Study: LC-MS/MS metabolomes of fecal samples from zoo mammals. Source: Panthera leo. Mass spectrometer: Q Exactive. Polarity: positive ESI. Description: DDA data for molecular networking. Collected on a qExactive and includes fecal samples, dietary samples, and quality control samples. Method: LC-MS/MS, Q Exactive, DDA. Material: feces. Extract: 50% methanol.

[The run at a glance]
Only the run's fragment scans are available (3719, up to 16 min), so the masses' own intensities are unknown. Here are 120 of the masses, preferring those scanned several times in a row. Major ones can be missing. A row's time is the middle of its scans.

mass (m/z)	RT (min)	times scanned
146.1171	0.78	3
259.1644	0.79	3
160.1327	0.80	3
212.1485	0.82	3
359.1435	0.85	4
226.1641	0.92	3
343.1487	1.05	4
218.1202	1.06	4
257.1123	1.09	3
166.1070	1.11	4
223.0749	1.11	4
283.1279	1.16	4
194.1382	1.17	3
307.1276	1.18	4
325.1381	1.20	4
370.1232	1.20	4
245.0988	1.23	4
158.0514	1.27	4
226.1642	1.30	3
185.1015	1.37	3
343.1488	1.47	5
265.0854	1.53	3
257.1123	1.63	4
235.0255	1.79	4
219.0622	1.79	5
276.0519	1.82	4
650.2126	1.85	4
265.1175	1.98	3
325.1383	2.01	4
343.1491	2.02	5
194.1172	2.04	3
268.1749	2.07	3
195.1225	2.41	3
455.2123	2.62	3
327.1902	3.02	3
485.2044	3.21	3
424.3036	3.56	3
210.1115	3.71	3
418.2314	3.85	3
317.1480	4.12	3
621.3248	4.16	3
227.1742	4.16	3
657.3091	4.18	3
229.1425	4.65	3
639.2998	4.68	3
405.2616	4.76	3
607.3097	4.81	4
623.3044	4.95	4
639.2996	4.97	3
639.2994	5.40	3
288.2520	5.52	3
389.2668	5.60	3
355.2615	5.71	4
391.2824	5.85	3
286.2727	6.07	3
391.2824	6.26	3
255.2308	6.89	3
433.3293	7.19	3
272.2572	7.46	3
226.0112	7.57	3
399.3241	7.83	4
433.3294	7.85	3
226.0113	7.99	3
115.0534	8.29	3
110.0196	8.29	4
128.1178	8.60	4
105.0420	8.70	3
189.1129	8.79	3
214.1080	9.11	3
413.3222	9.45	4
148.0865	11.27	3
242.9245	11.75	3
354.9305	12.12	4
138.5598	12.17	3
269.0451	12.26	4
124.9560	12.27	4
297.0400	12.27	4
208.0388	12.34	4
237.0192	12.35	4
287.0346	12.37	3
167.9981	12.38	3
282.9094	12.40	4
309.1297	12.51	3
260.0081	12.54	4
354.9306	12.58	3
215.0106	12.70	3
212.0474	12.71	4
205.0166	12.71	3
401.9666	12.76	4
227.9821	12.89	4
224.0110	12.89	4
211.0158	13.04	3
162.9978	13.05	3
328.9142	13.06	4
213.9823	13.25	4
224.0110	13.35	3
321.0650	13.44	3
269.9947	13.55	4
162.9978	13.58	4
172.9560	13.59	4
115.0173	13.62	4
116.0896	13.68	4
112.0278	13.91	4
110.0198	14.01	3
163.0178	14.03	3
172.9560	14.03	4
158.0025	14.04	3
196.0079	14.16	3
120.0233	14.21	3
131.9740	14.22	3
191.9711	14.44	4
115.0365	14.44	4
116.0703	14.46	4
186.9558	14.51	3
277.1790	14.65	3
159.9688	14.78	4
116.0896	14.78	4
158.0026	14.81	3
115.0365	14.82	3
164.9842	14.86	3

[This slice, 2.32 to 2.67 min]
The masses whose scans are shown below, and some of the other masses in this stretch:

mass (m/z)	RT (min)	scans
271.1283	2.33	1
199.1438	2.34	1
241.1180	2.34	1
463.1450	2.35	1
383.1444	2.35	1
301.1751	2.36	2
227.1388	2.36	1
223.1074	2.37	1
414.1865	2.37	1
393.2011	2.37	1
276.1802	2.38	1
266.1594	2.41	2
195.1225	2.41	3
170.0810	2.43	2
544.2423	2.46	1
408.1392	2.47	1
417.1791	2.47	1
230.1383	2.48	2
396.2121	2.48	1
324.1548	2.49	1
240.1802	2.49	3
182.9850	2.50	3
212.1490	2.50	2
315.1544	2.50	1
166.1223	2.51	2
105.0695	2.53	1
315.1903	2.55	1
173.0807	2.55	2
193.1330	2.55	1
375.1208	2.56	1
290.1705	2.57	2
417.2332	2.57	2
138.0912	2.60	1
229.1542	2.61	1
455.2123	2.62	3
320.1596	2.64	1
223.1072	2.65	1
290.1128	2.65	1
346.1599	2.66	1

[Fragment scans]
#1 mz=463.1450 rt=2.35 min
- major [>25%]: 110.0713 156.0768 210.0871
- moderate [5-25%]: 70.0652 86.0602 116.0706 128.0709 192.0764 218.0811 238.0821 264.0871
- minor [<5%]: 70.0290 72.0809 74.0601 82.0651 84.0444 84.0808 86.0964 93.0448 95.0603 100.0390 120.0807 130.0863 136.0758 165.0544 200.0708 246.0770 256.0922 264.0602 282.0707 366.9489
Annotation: Tentative formulas, best first: C21H27N4O4S2+, score 0.54. If right, neutral C21H26N4O4S2, [M+H]+. If C21H27N4O4S2+: fragment formulas: 264.0871 C14H18NS2+, 238.0821 C10H12N3O4+, 218.0811 C12H12NO3+, 210.0871 C9H12N3O3+, 192.0764 C9H10N3O2+, 156.0768 C6H10N3O2+, 136.0758 C8H10NO+, 128.0709 C6H10NO2+, 116.0706 C5H10NO2+, 110.0713 C5H8N3+, 86.0964 C5H12N+, 86.0602 C4H8NO+, 84.0808 C5H10N+, 70.0652 C4H8N+.

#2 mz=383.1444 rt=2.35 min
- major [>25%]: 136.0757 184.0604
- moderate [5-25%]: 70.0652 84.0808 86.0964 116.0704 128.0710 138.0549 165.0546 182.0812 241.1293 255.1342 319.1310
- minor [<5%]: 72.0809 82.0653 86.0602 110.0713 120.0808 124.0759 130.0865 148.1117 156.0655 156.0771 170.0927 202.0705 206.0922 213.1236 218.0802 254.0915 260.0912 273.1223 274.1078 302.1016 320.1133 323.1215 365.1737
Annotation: Low-mass fragments fit 138.0549 C7H8NO2+, 136.0757 C8H10NO+, 128.0710 C6H10NO2+, 116.0704 C5H10NO2+, 86.0964 C5H12N+, 84.0808 C5H10N+, 70.0652 C4H8N+.

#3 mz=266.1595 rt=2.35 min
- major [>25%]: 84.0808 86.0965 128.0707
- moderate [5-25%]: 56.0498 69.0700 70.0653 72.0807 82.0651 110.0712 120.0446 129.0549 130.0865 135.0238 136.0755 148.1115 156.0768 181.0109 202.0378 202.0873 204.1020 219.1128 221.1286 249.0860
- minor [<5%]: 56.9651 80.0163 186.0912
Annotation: Neutral losses: C6H12O6 to 86.0965. Low-mass fragments fit 156.0768 C6H10N3O2+, 130.0865 C6H12NO2+, 110.0712 C5H8N3+, 86.0965 C5H12N+, 84.0808 C5H10N+, 72.0807 C4H10N+, 70.0653 C4H8N+, 69.0700 C5H9+, 56.0498 C3H6N+. Tentative formulas, best first: C12H20N5O2+, score 0.10.

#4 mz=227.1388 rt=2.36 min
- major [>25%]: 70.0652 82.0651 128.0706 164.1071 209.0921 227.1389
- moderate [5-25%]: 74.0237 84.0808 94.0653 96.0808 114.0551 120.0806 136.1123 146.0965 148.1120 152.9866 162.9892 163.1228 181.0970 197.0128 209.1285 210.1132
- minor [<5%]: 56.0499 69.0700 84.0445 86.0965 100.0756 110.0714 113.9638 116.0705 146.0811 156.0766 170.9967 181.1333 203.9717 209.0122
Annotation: Tentative composition C11H19N2O3+.
Peaks:
- 227.1389 = C11H19N2O3+ precursor
- 210.1132 = C11H16NO3+ loss of NH3
- 209.1285 = C11H17N2O2+ loss of H2O
- 181.1333 = C10H17N2O+ loss of CH2O2
- 181.0970 = C9H13N2O2+ loss of C2H6O
- 164.1071 = C10H14NO+ loss of CH5NO2
- 163.1228 = C10H15N2+ loss of CH2O2 + H2O
- 148.1120 = C10H14N+ loss of CH5NO3
- 146.0965 = C10H12N+
- 136.1123 = C9H14N+ loss of C2H5NO3
- 128.0706 = C6H10NO2+ loss of C5H9NO
- 120.0806 = C8H10N+
- 114.0551 = C5H8NO2+
- 96.0808 = C6H10N+
- 94.0653 = C6H8N+
- 84.0808 = C5H10N+
- 84.0445 = C4H6NO+
- 82.0651 = C5H8N+
- 74.0237 = C2H4NO2+
- 70.0652 = C4H8N+

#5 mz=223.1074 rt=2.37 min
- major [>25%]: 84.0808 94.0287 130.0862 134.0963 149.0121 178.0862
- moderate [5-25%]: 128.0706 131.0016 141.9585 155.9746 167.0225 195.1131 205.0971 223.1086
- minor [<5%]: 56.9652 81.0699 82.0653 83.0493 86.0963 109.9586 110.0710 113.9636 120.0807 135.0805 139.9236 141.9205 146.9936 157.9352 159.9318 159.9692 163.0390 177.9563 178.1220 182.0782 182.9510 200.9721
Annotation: Composition C11H15N2O3+; not identified further.
Peaks:
- 223.1086 = C11H15N2O3+ precursor
- 205.0971 = C11H13N2O2+ loss of H2O
- 195.1131 = C10H15N2O2+ loss of CO
- 178.0862 = C10H12NO2+ loss of CH3NO
- 134.0963 = C9H12N+ loss of C2H3NO3
- 130.0862 = C6H12NO2+ loss of C5H3NO
- 128.0706 = C6H10NO2+ loss of C5H5NO
- 94.0287 = C5H4NO+
- 84.0808 = C5H10N+

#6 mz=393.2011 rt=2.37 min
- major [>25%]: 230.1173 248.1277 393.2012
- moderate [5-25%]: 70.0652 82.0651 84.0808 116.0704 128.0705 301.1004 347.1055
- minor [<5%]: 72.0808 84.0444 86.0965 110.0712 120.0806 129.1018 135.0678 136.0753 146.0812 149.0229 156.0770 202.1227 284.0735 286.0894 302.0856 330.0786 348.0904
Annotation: Low-mass fragments fit 128.0705 C6H10NO2+, 116.0704 C5H10NO2+, 84.0808 C5H10N+, 82.0651 C5H8N+, 70.0652 C4H8N+.

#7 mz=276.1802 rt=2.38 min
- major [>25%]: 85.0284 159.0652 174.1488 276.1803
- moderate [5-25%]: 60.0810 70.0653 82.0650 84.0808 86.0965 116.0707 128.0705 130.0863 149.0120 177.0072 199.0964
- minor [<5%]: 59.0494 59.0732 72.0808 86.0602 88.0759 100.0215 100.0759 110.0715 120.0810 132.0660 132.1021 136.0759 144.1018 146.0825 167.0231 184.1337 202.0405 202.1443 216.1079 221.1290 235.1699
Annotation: CAR 6:0;O, C13H25NO5, [M+H]+; acylcarnitine by its class-specific fragments.
Peaks:
- 276.1803 = C13H26NO5+ precursor
- 199.0964 = C10H15O4+
- 174.1488 = C9H20NO2+
- 159.0652 = C7H11O4+
- 130.0863 = C6H12NO2+
- 128.0705 = C6H10NO2+
- 116.0707 = C5H10NO2+
- 86.0965 = C5H12N+
- 85.0284 = C4H5O2+
- 84.0808 = C5H10N+
- 82.0650 = C5H8N+
- 70.0653 = C4H8N+
- 60.0810 = C3H10N+

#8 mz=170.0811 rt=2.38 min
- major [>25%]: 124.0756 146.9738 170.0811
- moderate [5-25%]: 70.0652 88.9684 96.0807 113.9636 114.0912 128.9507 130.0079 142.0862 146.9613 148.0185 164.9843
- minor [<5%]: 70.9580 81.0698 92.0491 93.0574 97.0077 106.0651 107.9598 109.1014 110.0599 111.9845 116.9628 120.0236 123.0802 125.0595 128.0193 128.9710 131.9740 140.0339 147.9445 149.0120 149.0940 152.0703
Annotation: Tentative composition C8H12NO3+. A better scan would help confirm this.

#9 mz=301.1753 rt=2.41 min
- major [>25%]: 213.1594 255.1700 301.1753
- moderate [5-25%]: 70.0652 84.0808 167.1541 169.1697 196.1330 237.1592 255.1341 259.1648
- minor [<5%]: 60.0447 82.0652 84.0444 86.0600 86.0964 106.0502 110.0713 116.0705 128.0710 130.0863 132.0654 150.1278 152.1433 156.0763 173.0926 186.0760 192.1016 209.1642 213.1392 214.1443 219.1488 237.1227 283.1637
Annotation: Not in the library, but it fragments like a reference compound (CC(=O)NC(CCCCNC(CC(C)C)C(=O)O)C(=O)O) offset by -2.0157 = -H2. Ion C14H25N2O5+, neutral C14H24N2O5. The formula is firmer than the structure.
Peaks:
- 301.1753 = C14H25N2O5+ precursor
- 259.1648 = C12H23N2O4+ loss of C2H2O
- 255.1700 = C13H23N2O3+ loss of CH2O2
- 237.1592 = C13H21N2O2+ loss of CH2O2 + H2O
- 213.1594 = C11H21N2O2+ loss of C3H4O3
- 196.1330 = C11H18NO2+
- 169.1697 = C10H21N2+
- 167.1541 = C10H19N2+
- 152.1433 = C10H18N+
- 150.1278 = C10H16N+
- 130.0863 = C6H12NO2+
- 128.0710 = C6H10NO2+
- 86.0964 = C5H12N+
- 84.0808 = C5H10N+
- 82.0652 = C5H8N+

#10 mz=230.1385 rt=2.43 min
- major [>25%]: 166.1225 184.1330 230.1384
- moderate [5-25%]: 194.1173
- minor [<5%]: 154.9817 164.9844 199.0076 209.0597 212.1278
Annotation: C11H20NO4+; most likely C11H19NO4 as [M+H]+. No structure assigned.
Ranked candidates for C11H19NO4 [M+H]+:
- 1-(5-carboxypentyl)pyrrolidine-2-carboxylic acid, O=C(O)CCCCCN1CCCC1C(=O)O 0.24
- CC(C)CC(C(=O)O)N1CCCC1C(=O)O 0.13
- O=C(O)CCCC(NC1CCCC1)C(=O)O 0.05
- C=CCCCNC(CCCC(=O)O)C(=O)O (in silico) 0.03
- not listed 0.55
Peaks:
- 230.1384 = C11H20NO4+ precursor
- 194.1173 = C11H16NO2+ loss of 2 H2O
- 184.1330 = C10H18NO2+ loss of CH2O2
- 166.1225 = C10H16NO+ loss of CH2O2 + H2O

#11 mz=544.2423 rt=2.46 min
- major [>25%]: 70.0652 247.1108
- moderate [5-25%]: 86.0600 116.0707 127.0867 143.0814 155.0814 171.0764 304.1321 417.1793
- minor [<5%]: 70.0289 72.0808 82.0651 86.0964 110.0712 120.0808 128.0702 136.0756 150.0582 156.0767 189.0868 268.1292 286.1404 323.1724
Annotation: Low-mass fragments fit 171.0764 C7H11N2O3+, 155.0814 C7H11N2O2+, 143.0814 C6H11N2O2+, 127.0867 C6H11N2O+, 116.0707 C5H10NO2+, 86.0600 C4H8NO+, 70.0652 C4H8N+. Tentative formulas, best first: C31H34N3O6+, score 0.42.

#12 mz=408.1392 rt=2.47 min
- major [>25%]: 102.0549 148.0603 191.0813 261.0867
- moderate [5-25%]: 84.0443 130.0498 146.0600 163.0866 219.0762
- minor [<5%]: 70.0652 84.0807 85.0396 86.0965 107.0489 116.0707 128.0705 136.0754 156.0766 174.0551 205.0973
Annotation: Low-mass fragments fit 148.0603 C5H10NO4+, 130.0498 C5H8NO3+, 102.0549 C4H8NO2+, 84.0443 C4H6NO+. Tentative formulas, best first: C18H22N3O8+, score 0.13.

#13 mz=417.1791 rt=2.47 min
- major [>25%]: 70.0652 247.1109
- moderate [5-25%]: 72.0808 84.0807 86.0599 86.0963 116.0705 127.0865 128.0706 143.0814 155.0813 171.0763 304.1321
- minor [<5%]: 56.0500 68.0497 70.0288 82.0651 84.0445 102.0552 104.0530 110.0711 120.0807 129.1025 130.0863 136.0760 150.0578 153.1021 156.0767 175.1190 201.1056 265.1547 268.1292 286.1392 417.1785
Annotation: C17H29N4O6S+; most likely C17H28N4O6S as [M+H]+. No structure assigned.
Ranked candidates for C17H28N4O6S [M+H]+:
- CSCCC(NC(=O)C1CCCN1C(=O)CNC(=O)C1CC(O)CN1)C(=O)O (in silico) 0.11
- CSCCC(NC(=O)C1CCCN1C(=O)C1CC(O)CN1C(=O)CN)C(=O)O (in silico) 0.04
- not listed 0.85
Peaks:
- 417.1785 = C17H29N4O6S+ precursor
- 304.1321 = C12H22N3O4S+
- 268.1292 = C12H18N3O4+
- 247.1109 = C10H19N2O3S+
- 171.0763 = C7H11N2O3+
- 156.0767 = C6H10N3O2+
- 155.0813 = C7H11N2O2+
- 143.0814 = C6H11N2O2+
- 128.0706 = C6H10NO2+
- 127.0865 = C6H11N2O+
- 116.0705 = C5H10NO2+
- 86.0963 = C5H12N+
- 86.0599 = C4H8NO+
- 84.0807 = C5H10N+
- 72.0808 = C4H10N+
- 70.0652 = C4H8N+

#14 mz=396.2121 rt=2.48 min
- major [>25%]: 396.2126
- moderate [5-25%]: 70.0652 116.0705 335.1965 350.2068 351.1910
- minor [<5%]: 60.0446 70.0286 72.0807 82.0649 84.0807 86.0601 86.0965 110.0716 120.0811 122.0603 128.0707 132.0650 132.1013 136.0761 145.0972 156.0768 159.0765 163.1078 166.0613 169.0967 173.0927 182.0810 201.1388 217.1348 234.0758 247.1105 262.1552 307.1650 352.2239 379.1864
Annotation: Neutral losses: NH3 to 379.1864, CH3NO to 351.1910. Tentative formulas, best first: C19H30N3O6+, score 0.83. If right, neutral C19H29N3O6, [M+H]+. If C19H30N3O6+: assigned ions: 379.1864 C19H27N2O6+, 352.2239 C18H30N3O4+, 351.1910 C18H27N2O5+, 350.2068 C18H28N3O4+, 335.1965 C18H27N2O4+, 307.1650 C16H23N2O4+, 262.1552 C14H20N3O2+, 234.0758 C12H12NO4+, 201.1388 C13H17N2+, 182.0810 C9H12NO3+, 169.0967 C8H13N2O2+, 156.0768 C6H10N3O2+, 145.0972 C6H13N2O2+, 136.0761 C8H10NO+, 128.0707 C6H10NO2+, 120.0811 C8H10N+, 116.0705 C5H10NO2+, 86.0965 C5H12N+, 86.0601 C4H8NO+, 84.0807 C5H10N+, 82.0649 C5H8N+, 72.0807 C4H10N+, 70.0652 C4H8N+.

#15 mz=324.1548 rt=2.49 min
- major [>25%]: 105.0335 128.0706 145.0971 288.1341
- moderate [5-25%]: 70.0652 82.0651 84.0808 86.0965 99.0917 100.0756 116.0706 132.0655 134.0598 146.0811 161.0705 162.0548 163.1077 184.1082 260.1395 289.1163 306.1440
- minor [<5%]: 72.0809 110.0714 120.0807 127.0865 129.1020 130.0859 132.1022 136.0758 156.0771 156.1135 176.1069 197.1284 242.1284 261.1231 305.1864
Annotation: C15H22N3O5+; most likely C15H21N3O5 as [M+H]+. No structure assigned. A better scan would help confirm this.
Ranked candidates for C15H21N3O5 [M+H]+:
- Phe-Gly-Thr, CC(O)C(NC(=O)CNC(=O)C(N)Cc1ccccc1)C(=O)O 0.28
- not listed 0.72
Peaks:
- 306.1440 = C15H20N3O4+ loss of H2O
- 288.1341 = C15H18N3O3+ loss of 2 H2O
- 261.1231 = C14H17N2O3+ loss of CH5NO2
- 260.1395 = C14H18N3O2+ loss of CH2O2 + H2O
- 184.1082 = C8H14N3O2+
- 163.1077 = C6H15N2O3+
- 162.0548 = C9H8NO2+
- 161.0705 = C9H9N2O+
- 146.0811 = C6H12NO3+
- 145.0971 = C6H13N2O2+
- 134.0598 = C8H8NO+
- 132.0655 = C5H10NO3+
- 128.0706 = C6H10NO2+
- 127.0865 = C6H11N2O+
- 120.0807 = C8H10N+
- 116.0706 = C5H10NO2+
- 110.0714 = C5H8N3+
- 105.0335 = C7H5O+
- 100.0756 = C5H10NO+
- 99.0917 = C5H11N2+
- 86.0965 = C5H12N+
- 84.0808 = C5H10N+
- 82.0651 = C5H8N+
- 70.0652 = C4H8N+

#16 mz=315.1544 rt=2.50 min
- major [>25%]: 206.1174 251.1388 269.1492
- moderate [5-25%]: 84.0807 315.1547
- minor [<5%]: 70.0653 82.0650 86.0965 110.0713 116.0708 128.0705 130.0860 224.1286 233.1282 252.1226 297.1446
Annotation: C14H23N2O6+; most likely C14H22N2O6 as [M+H]+. No structure assigned.
Peaks:
- 315.1547 = C14H23N2O6+ precursor
- 269.1492 = C13H21N2O4+ loss of CH2O2
- 251.1388 = C13H19N2O3+ loss of CH2O2 + H2O
- 206.1174 = C12H16NO2+
- 84.0807 = C5H10N+

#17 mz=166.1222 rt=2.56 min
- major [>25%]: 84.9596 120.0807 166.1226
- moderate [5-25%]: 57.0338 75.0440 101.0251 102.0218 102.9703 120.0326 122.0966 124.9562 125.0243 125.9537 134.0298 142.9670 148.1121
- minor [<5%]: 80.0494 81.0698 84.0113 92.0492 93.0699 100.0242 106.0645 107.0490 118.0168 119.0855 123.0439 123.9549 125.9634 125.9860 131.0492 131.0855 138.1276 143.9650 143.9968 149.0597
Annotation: Tentative composition C10H16NO+. This ion alone may not settle the call.
Peaks:
- 166.1226 = C10H16NO+ precursor
- 148.1121 = C10H14N+ loss of H2O
- 138.1276 = C9H16N+ loss of CO
- 122.0966 = C8H12N+ loss of C2H4O
- 120.0807 = C8H10N+ loss of C2H6O
- 57.0338 = C3H5O+

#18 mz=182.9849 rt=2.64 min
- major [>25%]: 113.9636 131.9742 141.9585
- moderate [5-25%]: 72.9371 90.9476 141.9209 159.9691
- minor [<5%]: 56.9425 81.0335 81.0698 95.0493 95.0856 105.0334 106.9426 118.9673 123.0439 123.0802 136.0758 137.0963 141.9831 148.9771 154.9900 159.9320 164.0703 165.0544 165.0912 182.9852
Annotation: Likely inorganic or metal-containing ion.

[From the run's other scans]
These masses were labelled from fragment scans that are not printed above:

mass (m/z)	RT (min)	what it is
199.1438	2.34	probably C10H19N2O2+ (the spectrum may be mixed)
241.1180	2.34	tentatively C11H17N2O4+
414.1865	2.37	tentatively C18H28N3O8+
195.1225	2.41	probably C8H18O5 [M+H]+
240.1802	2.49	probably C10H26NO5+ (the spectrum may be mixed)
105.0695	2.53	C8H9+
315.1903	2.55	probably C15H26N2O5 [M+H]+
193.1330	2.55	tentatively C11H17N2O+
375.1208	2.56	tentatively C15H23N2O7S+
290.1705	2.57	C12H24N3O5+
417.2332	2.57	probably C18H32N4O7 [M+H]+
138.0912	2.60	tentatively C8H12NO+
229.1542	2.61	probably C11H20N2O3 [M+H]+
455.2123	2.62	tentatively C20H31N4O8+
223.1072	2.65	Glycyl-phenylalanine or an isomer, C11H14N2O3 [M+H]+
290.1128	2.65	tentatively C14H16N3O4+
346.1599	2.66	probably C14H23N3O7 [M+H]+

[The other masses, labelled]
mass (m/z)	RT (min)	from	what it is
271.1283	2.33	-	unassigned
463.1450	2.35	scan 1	unassigned
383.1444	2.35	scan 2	unassigned
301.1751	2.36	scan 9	C14H25N2O5+
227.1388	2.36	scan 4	tentatively C11H19N2O3+
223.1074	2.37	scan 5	C11H15N2O3+
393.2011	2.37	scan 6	unassigned
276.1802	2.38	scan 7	CAR 6:0;O, C13H25NO5 [M+H]+
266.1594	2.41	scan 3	unassigned
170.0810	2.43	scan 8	tentatively C8H12NO3+
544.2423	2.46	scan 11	unassigned
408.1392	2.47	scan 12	unassigned
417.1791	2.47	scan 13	probably C17H28N4O6S [M+H]+
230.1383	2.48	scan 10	probably C11H19NO4 [M+H]+
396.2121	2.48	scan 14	unassigned
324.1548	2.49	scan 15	probably C15H21N3O5 [M+H]+
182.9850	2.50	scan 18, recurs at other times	probably an inorganic or metal-containing ion (perhaps background, or a peak's tail)
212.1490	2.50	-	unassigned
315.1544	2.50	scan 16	probably C14H22N2O6 [M+H]+
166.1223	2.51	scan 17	tentatively C10H16NO+
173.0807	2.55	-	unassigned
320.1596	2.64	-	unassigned